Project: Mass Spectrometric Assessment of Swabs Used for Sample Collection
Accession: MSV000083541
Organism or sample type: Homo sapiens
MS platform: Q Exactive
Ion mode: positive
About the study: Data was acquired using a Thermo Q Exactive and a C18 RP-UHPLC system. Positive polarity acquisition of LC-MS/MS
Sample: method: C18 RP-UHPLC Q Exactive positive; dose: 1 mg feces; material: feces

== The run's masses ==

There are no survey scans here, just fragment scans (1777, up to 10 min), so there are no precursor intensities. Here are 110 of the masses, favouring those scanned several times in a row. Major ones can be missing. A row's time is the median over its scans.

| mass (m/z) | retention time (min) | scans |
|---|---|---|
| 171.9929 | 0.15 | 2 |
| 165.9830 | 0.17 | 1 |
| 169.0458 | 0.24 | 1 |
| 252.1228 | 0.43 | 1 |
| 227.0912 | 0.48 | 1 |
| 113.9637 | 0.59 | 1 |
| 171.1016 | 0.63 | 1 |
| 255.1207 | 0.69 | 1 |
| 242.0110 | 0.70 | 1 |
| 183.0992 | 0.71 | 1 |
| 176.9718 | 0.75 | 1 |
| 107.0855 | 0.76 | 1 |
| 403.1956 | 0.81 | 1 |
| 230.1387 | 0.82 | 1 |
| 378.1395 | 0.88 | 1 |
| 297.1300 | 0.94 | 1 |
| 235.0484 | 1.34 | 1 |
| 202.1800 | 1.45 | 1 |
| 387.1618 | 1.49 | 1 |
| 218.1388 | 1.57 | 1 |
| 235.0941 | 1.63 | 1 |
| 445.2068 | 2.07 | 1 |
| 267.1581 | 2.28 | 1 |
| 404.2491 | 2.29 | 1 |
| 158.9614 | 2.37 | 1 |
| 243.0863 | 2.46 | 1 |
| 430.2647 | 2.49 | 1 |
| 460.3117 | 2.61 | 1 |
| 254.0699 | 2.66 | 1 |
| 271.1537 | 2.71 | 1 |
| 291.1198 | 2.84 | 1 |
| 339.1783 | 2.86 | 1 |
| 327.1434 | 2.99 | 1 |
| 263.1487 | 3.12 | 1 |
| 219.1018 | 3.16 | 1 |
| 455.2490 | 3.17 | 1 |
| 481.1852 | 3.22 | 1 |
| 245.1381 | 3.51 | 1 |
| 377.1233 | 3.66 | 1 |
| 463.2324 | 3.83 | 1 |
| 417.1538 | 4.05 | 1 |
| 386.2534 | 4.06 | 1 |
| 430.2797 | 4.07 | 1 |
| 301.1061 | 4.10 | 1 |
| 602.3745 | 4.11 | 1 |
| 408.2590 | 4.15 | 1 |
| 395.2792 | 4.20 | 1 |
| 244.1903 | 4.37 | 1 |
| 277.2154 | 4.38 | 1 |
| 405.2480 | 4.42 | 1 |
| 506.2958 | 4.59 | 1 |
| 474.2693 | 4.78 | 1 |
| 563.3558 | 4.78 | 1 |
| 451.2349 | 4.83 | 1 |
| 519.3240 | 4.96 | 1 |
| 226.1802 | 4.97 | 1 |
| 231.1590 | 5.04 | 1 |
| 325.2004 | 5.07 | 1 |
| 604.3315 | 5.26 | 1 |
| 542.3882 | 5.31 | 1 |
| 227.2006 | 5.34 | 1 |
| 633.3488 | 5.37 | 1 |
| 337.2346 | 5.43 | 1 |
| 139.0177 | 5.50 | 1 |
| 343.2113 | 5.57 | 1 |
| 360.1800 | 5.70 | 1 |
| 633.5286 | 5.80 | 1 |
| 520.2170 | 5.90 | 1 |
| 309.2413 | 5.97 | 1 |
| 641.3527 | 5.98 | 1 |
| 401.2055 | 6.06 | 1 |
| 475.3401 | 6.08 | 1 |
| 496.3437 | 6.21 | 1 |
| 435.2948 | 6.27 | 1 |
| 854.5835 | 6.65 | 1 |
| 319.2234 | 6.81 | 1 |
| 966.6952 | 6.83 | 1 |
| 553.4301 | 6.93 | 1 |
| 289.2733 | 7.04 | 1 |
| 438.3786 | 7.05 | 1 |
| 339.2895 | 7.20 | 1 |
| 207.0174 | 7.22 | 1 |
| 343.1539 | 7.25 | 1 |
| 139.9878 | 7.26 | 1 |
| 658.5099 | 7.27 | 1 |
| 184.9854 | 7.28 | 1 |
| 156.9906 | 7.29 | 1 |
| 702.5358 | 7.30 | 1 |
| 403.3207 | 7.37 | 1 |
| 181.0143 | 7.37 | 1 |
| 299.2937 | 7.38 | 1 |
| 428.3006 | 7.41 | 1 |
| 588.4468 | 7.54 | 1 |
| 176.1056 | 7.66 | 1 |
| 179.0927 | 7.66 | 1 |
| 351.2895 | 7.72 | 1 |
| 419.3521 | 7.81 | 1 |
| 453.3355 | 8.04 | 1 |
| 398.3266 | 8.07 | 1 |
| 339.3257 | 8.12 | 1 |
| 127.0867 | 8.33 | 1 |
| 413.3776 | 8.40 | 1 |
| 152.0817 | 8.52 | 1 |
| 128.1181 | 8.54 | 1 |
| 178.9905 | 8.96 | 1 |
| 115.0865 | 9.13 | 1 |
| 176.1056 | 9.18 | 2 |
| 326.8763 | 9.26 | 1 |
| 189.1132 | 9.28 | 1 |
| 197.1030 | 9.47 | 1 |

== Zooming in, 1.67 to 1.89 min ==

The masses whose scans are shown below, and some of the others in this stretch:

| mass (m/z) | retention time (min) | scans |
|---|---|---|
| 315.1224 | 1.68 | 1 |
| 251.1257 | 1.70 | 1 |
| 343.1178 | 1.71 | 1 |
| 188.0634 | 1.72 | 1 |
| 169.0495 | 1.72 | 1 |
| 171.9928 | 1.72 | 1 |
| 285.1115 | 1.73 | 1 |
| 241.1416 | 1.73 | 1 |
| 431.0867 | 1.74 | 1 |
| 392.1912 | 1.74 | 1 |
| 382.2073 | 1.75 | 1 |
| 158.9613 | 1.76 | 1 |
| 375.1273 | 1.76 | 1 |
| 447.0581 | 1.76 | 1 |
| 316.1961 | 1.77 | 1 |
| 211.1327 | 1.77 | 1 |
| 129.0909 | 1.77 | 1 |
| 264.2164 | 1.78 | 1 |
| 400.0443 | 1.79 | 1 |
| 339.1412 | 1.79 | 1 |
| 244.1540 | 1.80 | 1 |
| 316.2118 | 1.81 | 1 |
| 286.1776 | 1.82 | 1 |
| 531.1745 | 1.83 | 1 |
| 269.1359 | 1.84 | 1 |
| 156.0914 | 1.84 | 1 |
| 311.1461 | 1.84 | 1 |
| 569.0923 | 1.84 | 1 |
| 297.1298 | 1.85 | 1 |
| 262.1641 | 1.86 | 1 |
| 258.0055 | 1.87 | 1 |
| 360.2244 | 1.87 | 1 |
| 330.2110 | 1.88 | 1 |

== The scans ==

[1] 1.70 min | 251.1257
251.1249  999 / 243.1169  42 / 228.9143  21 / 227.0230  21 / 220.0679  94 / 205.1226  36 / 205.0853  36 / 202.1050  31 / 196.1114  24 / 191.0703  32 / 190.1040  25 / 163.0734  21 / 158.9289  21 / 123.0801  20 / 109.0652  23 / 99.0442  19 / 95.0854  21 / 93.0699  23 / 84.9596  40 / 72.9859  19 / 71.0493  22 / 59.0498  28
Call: Best ion formula, uncertain: C12H20NaO4+. Another ion of the same compound would help confirm this.

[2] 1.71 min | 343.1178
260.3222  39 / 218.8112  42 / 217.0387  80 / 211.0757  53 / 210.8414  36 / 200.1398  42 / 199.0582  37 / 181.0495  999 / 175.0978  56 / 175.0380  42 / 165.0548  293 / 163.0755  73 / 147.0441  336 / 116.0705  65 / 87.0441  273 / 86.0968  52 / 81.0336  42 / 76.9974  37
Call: Best ion formula, uncertain: C19H19O6+.
Annotated peaks:
- 81.0336 C5H5O+
- 87.0441 C4H7O2+
- 147.0441 C9H7O2+ (loss of C10H12O4)
- 163.0755 C10H11O2+ (loss of C9H8O4)
- 165.0548 C9H9O3+ (loss of C10H10O3)
- 175.0380 C10H7O3+ (loss of C9H12O3)
- 181.0495 C9H9O4+ (loss of C10H10O2)
- 211.0757 C14H11O2+ (loss of C5H8O4)

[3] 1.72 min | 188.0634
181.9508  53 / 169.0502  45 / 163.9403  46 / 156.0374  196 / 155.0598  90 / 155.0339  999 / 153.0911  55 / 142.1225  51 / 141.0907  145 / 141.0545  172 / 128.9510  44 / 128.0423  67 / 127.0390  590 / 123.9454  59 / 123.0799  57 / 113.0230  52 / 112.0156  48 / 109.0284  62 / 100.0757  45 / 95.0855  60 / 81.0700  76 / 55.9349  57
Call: C8H11O5+; most likely C8H10O5 as [M+H]+. No structure assigned. What was isolated is the M+1 isotope of that ion.

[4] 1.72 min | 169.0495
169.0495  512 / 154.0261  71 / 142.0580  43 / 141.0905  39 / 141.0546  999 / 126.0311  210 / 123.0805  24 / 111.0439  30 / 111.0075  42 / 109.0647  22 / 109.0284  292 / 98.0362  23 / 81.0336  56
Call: C8H9O4+; most likely C8H8O4 as [M+H]+. No structure assigned.
Annotated peaks:
- 81.0336 C5H5O+ (loss of C3H4O3)
- 109.0284 C6H5O2+ (loss of C2H4O2)
- 111.0075 C5H3O3+ (loss of C3H6O)
- 126.0311 C6H6O3+•
- 141.0546 C7H9O3+ (loss of CO)
- 169.0495 C8H9O4+ (precursor)

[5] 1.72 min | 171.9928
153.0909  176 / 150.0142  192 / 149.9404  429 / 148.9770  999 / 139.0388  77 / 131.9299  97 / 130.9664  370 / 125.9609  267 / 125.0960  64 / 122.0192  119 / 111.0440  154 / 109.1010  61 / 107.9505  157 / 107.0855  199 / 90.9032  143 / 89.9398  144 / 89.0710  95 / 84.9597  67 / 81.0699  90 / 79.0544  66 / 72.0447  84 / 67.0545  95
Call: Likely inorganic or metal-containing ion.

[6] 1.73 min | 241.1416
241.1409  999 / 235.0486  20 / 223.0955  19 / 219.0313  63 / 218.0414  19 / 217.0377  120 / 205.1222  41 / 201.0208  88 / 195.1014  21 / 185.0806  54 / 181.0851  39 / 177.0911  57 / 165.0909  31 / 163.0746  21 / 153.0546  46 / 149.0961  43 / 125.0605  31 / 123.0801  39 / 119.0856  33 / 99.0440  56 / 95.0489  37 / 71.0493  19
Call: Fragments with one fitting formula: 119.0856 C9H11+, 71.0493 C4H7O+.

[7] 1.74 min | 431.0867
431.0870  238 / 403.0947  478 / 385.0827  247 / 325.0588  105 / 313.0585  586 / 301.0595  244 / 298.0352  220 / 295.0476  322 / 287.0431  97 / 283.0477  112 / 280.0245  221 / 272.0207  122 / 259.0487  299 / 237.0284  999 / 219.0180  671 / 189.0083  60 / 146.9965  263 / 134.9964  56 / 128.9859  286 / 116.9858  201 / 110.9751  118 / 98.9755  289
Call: Likely metal adduct ion.

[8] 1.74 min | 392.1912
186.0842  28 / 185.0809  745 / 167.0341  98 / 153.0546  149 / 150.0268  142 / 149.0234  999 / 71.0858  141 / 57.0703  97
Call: Best ion formula, uncertain: C17H30NO9+.
Annotated peaks:
- 57.0703 C4H9+
- 71.0858 C5H11+
- 149.0234 C8H5O3+
- 153.0546 C8H9O3+
- 167.0341 C8H7O4+
- 185.0809 C9H13O4+

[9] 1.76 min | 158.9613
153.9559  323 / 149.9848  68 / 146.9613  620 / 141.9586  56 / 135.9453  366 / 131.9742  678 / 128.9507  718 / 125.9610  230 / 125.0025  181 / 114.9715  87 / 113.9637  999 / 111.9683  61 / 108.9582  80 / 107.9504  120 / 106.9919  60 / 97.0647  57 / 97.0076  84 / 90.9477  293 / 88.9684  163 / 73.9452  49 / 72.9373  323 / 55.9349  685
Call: Likely salt cluster ion.

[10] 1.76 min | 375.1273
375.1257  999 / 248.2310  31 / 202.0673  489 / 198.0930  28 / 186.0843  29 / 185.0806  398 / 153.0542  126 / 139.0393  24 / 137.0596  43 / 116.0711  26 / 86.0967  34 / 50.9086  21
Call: Fragments with one fitting formula: 116.0711 C5H10NO2+, 86.0967 C5H12N+.

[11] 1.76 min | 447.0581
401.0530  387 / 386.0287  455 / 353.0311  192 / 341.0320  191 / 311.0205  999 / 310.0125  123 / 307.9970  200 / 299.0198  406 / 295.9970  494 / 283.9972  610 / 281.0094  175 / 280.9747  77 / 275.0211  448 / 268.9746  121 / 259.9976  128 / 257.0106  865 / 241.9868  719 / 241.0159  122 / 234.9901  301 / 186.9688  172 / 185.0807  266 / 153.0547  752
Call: Mass differences fit CH2O2 to 401.0530. Tentative formulas, best first: C17H19O12S+, score 0.24; C20H16ClN2O8+, score 0.12.

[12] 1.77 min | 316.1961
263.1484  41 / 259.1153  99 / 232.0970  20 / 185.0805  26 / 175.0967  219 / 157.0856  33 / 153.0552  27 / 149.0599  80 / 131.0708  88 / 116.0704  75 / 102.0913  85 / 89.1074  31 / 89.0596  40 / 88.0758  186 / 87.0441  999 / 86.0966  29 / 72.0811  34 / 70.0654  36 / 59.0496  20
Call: Fragments with one fitting formula: 131.0708 C6H11O3+, 116.0704 C5H10NO2+, 88.0758 C4H10NO+, 87.0441 C4H7O2+.

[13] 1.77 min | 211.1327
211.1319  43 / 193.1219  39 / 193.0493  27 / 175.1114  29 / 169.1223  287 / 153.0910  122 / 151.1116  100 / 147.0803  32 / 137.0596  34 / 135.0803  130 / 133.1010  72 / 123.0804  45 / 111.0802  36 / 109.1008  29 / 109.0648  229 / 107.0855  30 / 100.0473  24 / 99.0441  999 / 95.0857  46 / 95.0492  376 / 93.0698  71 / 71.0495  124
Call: Composition C12H19O3+; not identified further.
Annotated peaks:
- 71.0495 C4H7O+ (loss of C8H12O2)
- 93.0698 C7H9+ (loss of C5H10O3)
- 95.0492 C6H7O+ (loss of C6H12O2)
- 95.0857 C7H11+ (loss of C5H8O3)
- 99.0441 C5H7O2+ (loss of C7H12O)
- 109.0648 C7H9O+ (loss of C5H10O2)
- 123.0804 C8H11O+ (loss of C4H8O2)
- 133.1010 C10H13+ (loss of C2H6O3)
- 135.0803 C9H11O+ (loss of C3H8O2)
- 151.1116 C10H15O+ (loss of C2H4O2)
- 153.0910 C9H13O2+ (loss of C3H6O)
- 169.1223 C10H17O2+ (loss of C2H2O)
- 211.1319 C12H19O3+ (precursor)

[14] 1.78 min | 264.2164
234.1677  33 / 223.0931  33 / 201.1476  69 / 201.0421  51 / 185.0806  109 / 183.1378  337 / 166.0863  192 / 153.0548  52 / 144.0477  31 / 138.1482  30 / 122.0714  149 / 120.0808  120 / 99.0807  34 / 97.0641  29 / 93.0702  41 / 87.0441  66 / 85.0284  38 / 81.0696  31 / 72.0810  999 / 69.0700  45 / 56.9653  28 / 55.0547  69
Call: Best ion formula, uncertain: C13H30NO4+.
Annotated peaks:
- 55.0547 C4H7+
- 69.0700 C5H9+
- 72.0810 C4H10N+ (loss of C9H20O4)
- 87.0441 C4H7O2+
- 93.0702 C7H9+
- 120.0808 C8H10N+
- 183.1378 C11H19O2+
- 201.1476 C11H21O3+

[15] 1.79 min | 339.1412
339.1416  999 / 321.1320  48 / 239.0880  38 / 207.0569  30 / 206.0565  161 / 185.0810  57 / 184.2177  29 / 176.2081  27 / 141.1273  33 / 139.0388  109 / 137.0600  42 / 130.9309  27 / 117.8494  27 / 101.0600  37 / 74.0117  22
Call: Best ion formula, uncertain: C15H24NaO7+.
Annotated peaks:
- 101.0600 C5H9O2+
- 137.0600 C8H9O2+
- 139.0388 C7H7O3+
- 141.1273 C9H17O+ (loss of C6H7NaO6)
- 185.0810 C9H13O4+ (loss of C6H11NaO3)
- 239.0880 C10H16NaO5+ (loss of C5H8O2)
- 321.1320 C15H22NaO6+ (loss of H2O)
- 339.1416 C15H24NaO7+ (precursor)

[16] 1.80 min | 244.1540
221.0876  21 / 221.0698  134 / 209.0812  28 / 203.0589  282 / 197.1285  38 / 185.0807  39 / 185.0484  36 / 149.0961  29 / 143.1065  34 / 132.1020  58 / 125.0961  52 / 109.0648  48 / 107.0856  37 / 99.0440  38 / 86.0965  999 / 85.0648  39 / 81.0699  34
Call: Best ion formula, uncertain: C12H22NO4+. Class: Carboxylic acids and derivatives.
Annotated peaks:
- 86.0965 C5H12N+ (loss of C7H10O4)
- 109.0648 C7H9O+ (loss of C5H13NO3)
- 125.0961 C8H13O+ (loss of C4H9NO3)
- 132.1020 C6H14NO2+ (loss of C6H8O2)

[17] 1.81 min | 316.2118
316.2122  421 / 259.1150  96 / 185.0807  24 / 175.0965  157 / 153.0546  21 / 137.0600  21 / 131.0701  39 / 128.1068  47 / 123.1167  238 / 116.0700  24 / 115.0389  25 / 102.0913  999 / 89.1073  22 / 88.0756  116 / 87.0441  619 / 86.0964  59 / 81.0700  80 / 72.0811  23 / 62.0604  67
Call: C16H30NO5+; most likely C16H29NO5 as [M+H]+. No structure assigned.
Annotated peaks:
- 62.0604 C2H8NO+
- 81.0700 C6H9+
- 86.0964 C5H12N+
- 87.0441 C4H7O2+
- 88.0756 C4H10NO+
- 102.0913 C5H12NO+
- 123.1167 C9H15+ (loss of C7H15NO5)
- 128.1068 C7H14NO+ (loss of C9H16O4)
- 175.0965 C8H15O4+ (loss of C8H15NO)
- 316.2122 C16H30NO5+ (precursor)
Chance of each structure for C16H29NO5 [M+H]+:
- CC1(C)CC(OC(=O)CCCC(=O)O)CC(C)(C)N1CCO (in silico) 13%
- COC(=O)CCC(=O)OCCN1C(C)(C)CC(O)CC1(C)C 3%
- none of these 84%

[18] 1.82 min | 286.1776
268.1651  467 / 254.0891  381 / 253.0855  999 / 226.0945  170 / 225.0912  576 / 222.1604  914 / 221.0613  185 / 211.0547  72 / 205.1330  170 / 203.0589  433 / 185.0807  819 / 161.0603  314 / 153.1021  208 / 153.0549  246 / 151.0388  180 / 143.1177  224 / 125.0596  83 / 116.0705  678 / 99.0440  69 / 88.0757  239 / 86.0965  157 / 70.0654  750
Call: Best ion formula, uncertain: C13H24N3O4+. A better scan would help confirm this.
Annotated peaks:
- 70.0654 C4H8N+
- 86.0965 C5H12N+
- 88.0757 C4H10NO+ (loss of C9H14N2O3)
- 99.0440 C5H7O2+ (loss of C8H17N3O2)
- 116.0705 C5H10NO2+ (loss of C8H14N2O2)
- 125.0596 C7H9O2+ (loss of C6H15N3O2)
- 143.1177 C7H15N2O+ (loss of C6H9NO3)
- 151.0388 C8H7O3+
- 153.0549 C8H9O3+ (loss of C5H15N3O)
- 153.1021 C8H13N2O+ (loss of C5H11NO3)
- 161.0603 C10H9O2+
- 185.0807 C9H13O4+ (loss of C4H11N3)
- 205.1330 C12H17N2O+
- 222.1604 C12H20N3O+ (loss of CH2O2 + H2O)
- 268.1651 C13H22N3O3+ (loss of H2O)
Chance of each structure for C13H23N3O4 [M+H]+:
- Ala-Val-Pro, CC(N)C(=O)NC(C(=O)N1CCCC1C(=O)O)C(C)C 28%
- none of these 72%

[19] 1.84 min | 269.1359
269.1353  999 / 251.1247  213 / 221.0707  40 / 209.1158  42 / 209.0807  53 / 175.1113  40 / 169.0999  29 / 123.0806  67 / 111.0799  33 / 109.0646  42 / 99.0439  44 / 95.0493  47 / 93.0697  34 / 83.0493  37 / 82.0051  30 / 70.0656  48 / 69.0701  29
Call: Mass differences fit H2O to 251.1247, C2H4O2 to 209.1158. Fragments with one fitting formula: 93.0697 C7H9+, 83.0493 C5H7O+, 70.0656 C4H8N+, 69.0701 C5H9+. Commonly read as 70.0656 (proline immonium), though other structures fit.

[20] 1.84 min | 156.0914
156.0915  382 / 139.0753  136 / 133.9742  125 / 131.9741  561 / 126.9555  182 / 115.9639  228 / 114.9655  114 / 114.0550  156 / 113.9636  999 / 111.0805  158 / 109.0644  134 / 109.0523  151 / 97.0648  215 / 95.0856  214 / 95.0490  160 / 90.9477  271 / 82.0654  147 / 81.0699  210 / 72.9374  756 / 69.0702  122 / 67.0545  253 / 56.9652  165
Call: Fragments with one fitting formula: 114.0550 C5H8NO2+, 95.0856 C7H11+, 82.0654 C5H8N+, 81.0699 C6H9+.

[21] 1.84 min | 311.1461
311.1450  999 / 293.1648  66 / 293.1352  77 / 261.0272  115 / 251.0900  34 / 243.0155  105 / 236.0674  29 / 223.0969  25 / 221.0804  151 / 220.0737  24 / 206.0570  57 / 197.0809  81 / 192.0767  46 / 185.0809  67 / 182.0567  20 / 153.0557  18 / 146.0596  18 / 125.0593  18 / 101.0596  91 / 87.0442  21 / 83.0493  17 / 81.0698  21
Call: Best ion formula, uncertain: C14H24NaO6+.

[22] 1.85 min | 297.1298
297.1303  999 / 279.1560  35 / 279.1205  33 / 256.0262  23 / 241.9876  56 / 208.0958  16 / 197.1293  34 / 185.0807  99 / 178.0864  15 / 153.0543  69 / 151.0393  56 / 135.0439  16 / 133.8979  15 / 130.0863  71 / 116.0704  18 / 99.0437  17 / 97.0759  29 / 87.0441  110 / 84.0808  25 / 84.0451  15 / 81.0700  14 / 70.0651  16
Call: Mass differences fit H2O to 279.1205. Fragments with one fitting formula: 116.0704 C5H10NO2+, 97.0759 C5H9N2+, 87.0441 C4H7O2+, 84.0808 C5H10N+, 84.0451 C4H6NO+, 81.0700 C6H9+, 70.0651 C4H8N+. Commonly read as 84.0808 (lysine or pipecolate immonium), though other structures fit. Tentative formulas, best first: C11H17N6O4+, score 0.49; C10H21N2O8+, score 0.14.

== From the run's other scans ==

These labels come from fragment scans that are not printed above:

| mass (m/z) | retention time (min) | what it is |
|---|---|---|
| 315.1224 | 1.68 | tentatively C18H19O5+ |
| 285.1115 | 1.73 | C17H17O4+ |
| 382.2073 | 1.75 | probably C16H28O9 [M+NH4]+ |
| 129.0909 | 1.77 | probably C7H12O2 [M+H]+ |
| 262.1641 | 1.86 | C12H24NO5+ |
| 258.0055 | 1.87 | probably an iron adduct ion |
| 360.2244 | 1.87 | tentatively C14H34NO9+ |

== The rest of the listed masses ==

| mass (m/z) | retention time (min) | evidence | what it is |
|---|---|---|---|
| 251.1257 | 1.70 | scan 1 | tentatively C12H20NaO4+ |
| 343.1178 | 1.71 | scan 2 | tentatively C19H19O6+ |
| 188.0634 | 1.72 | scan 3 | perhaps an isotope peak of C8H11O5+ |
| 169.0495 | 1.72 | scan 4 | probably C8H8O4 [M+H]+ |
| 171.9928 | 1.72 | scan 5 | probably an inorganic or metal-containing ion |
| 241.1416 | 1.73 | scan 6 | unknown |
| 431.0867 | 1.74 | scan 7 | probably a metal adduct ion |
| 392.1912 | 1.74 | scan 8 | tentatively C17H30NO9+ |
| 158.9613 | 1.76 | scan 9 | probably a salt cluster ion |
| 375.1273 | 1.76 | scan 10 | unknown |
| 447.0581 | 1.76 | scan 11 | unknown |
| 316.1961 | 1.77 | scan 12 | unknown |
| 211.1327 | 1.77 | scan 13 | C12H19O3+ |
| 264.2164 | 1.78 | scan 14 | tentatively C13H30NO4+ |
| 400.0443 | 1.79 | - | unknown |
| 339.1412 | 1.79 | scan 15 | tentatively C15H24NaO7+ |
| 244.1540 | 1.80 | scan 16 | tentatively C12H22NO4+ |
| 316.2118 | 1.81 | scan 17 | probably C16H29NO5 [M+H]+ |
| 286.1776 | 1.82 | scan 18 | tentatively C13H24N3O4+ |
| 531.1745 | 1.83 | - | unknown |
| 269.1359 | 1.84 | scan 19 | unknown |
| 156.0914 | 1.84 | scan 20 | unknown |
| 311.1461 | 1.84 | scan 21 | tentatively C14H24NaO6+ |
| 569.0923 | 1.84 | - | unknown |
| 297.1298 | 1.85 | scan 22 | unknown |
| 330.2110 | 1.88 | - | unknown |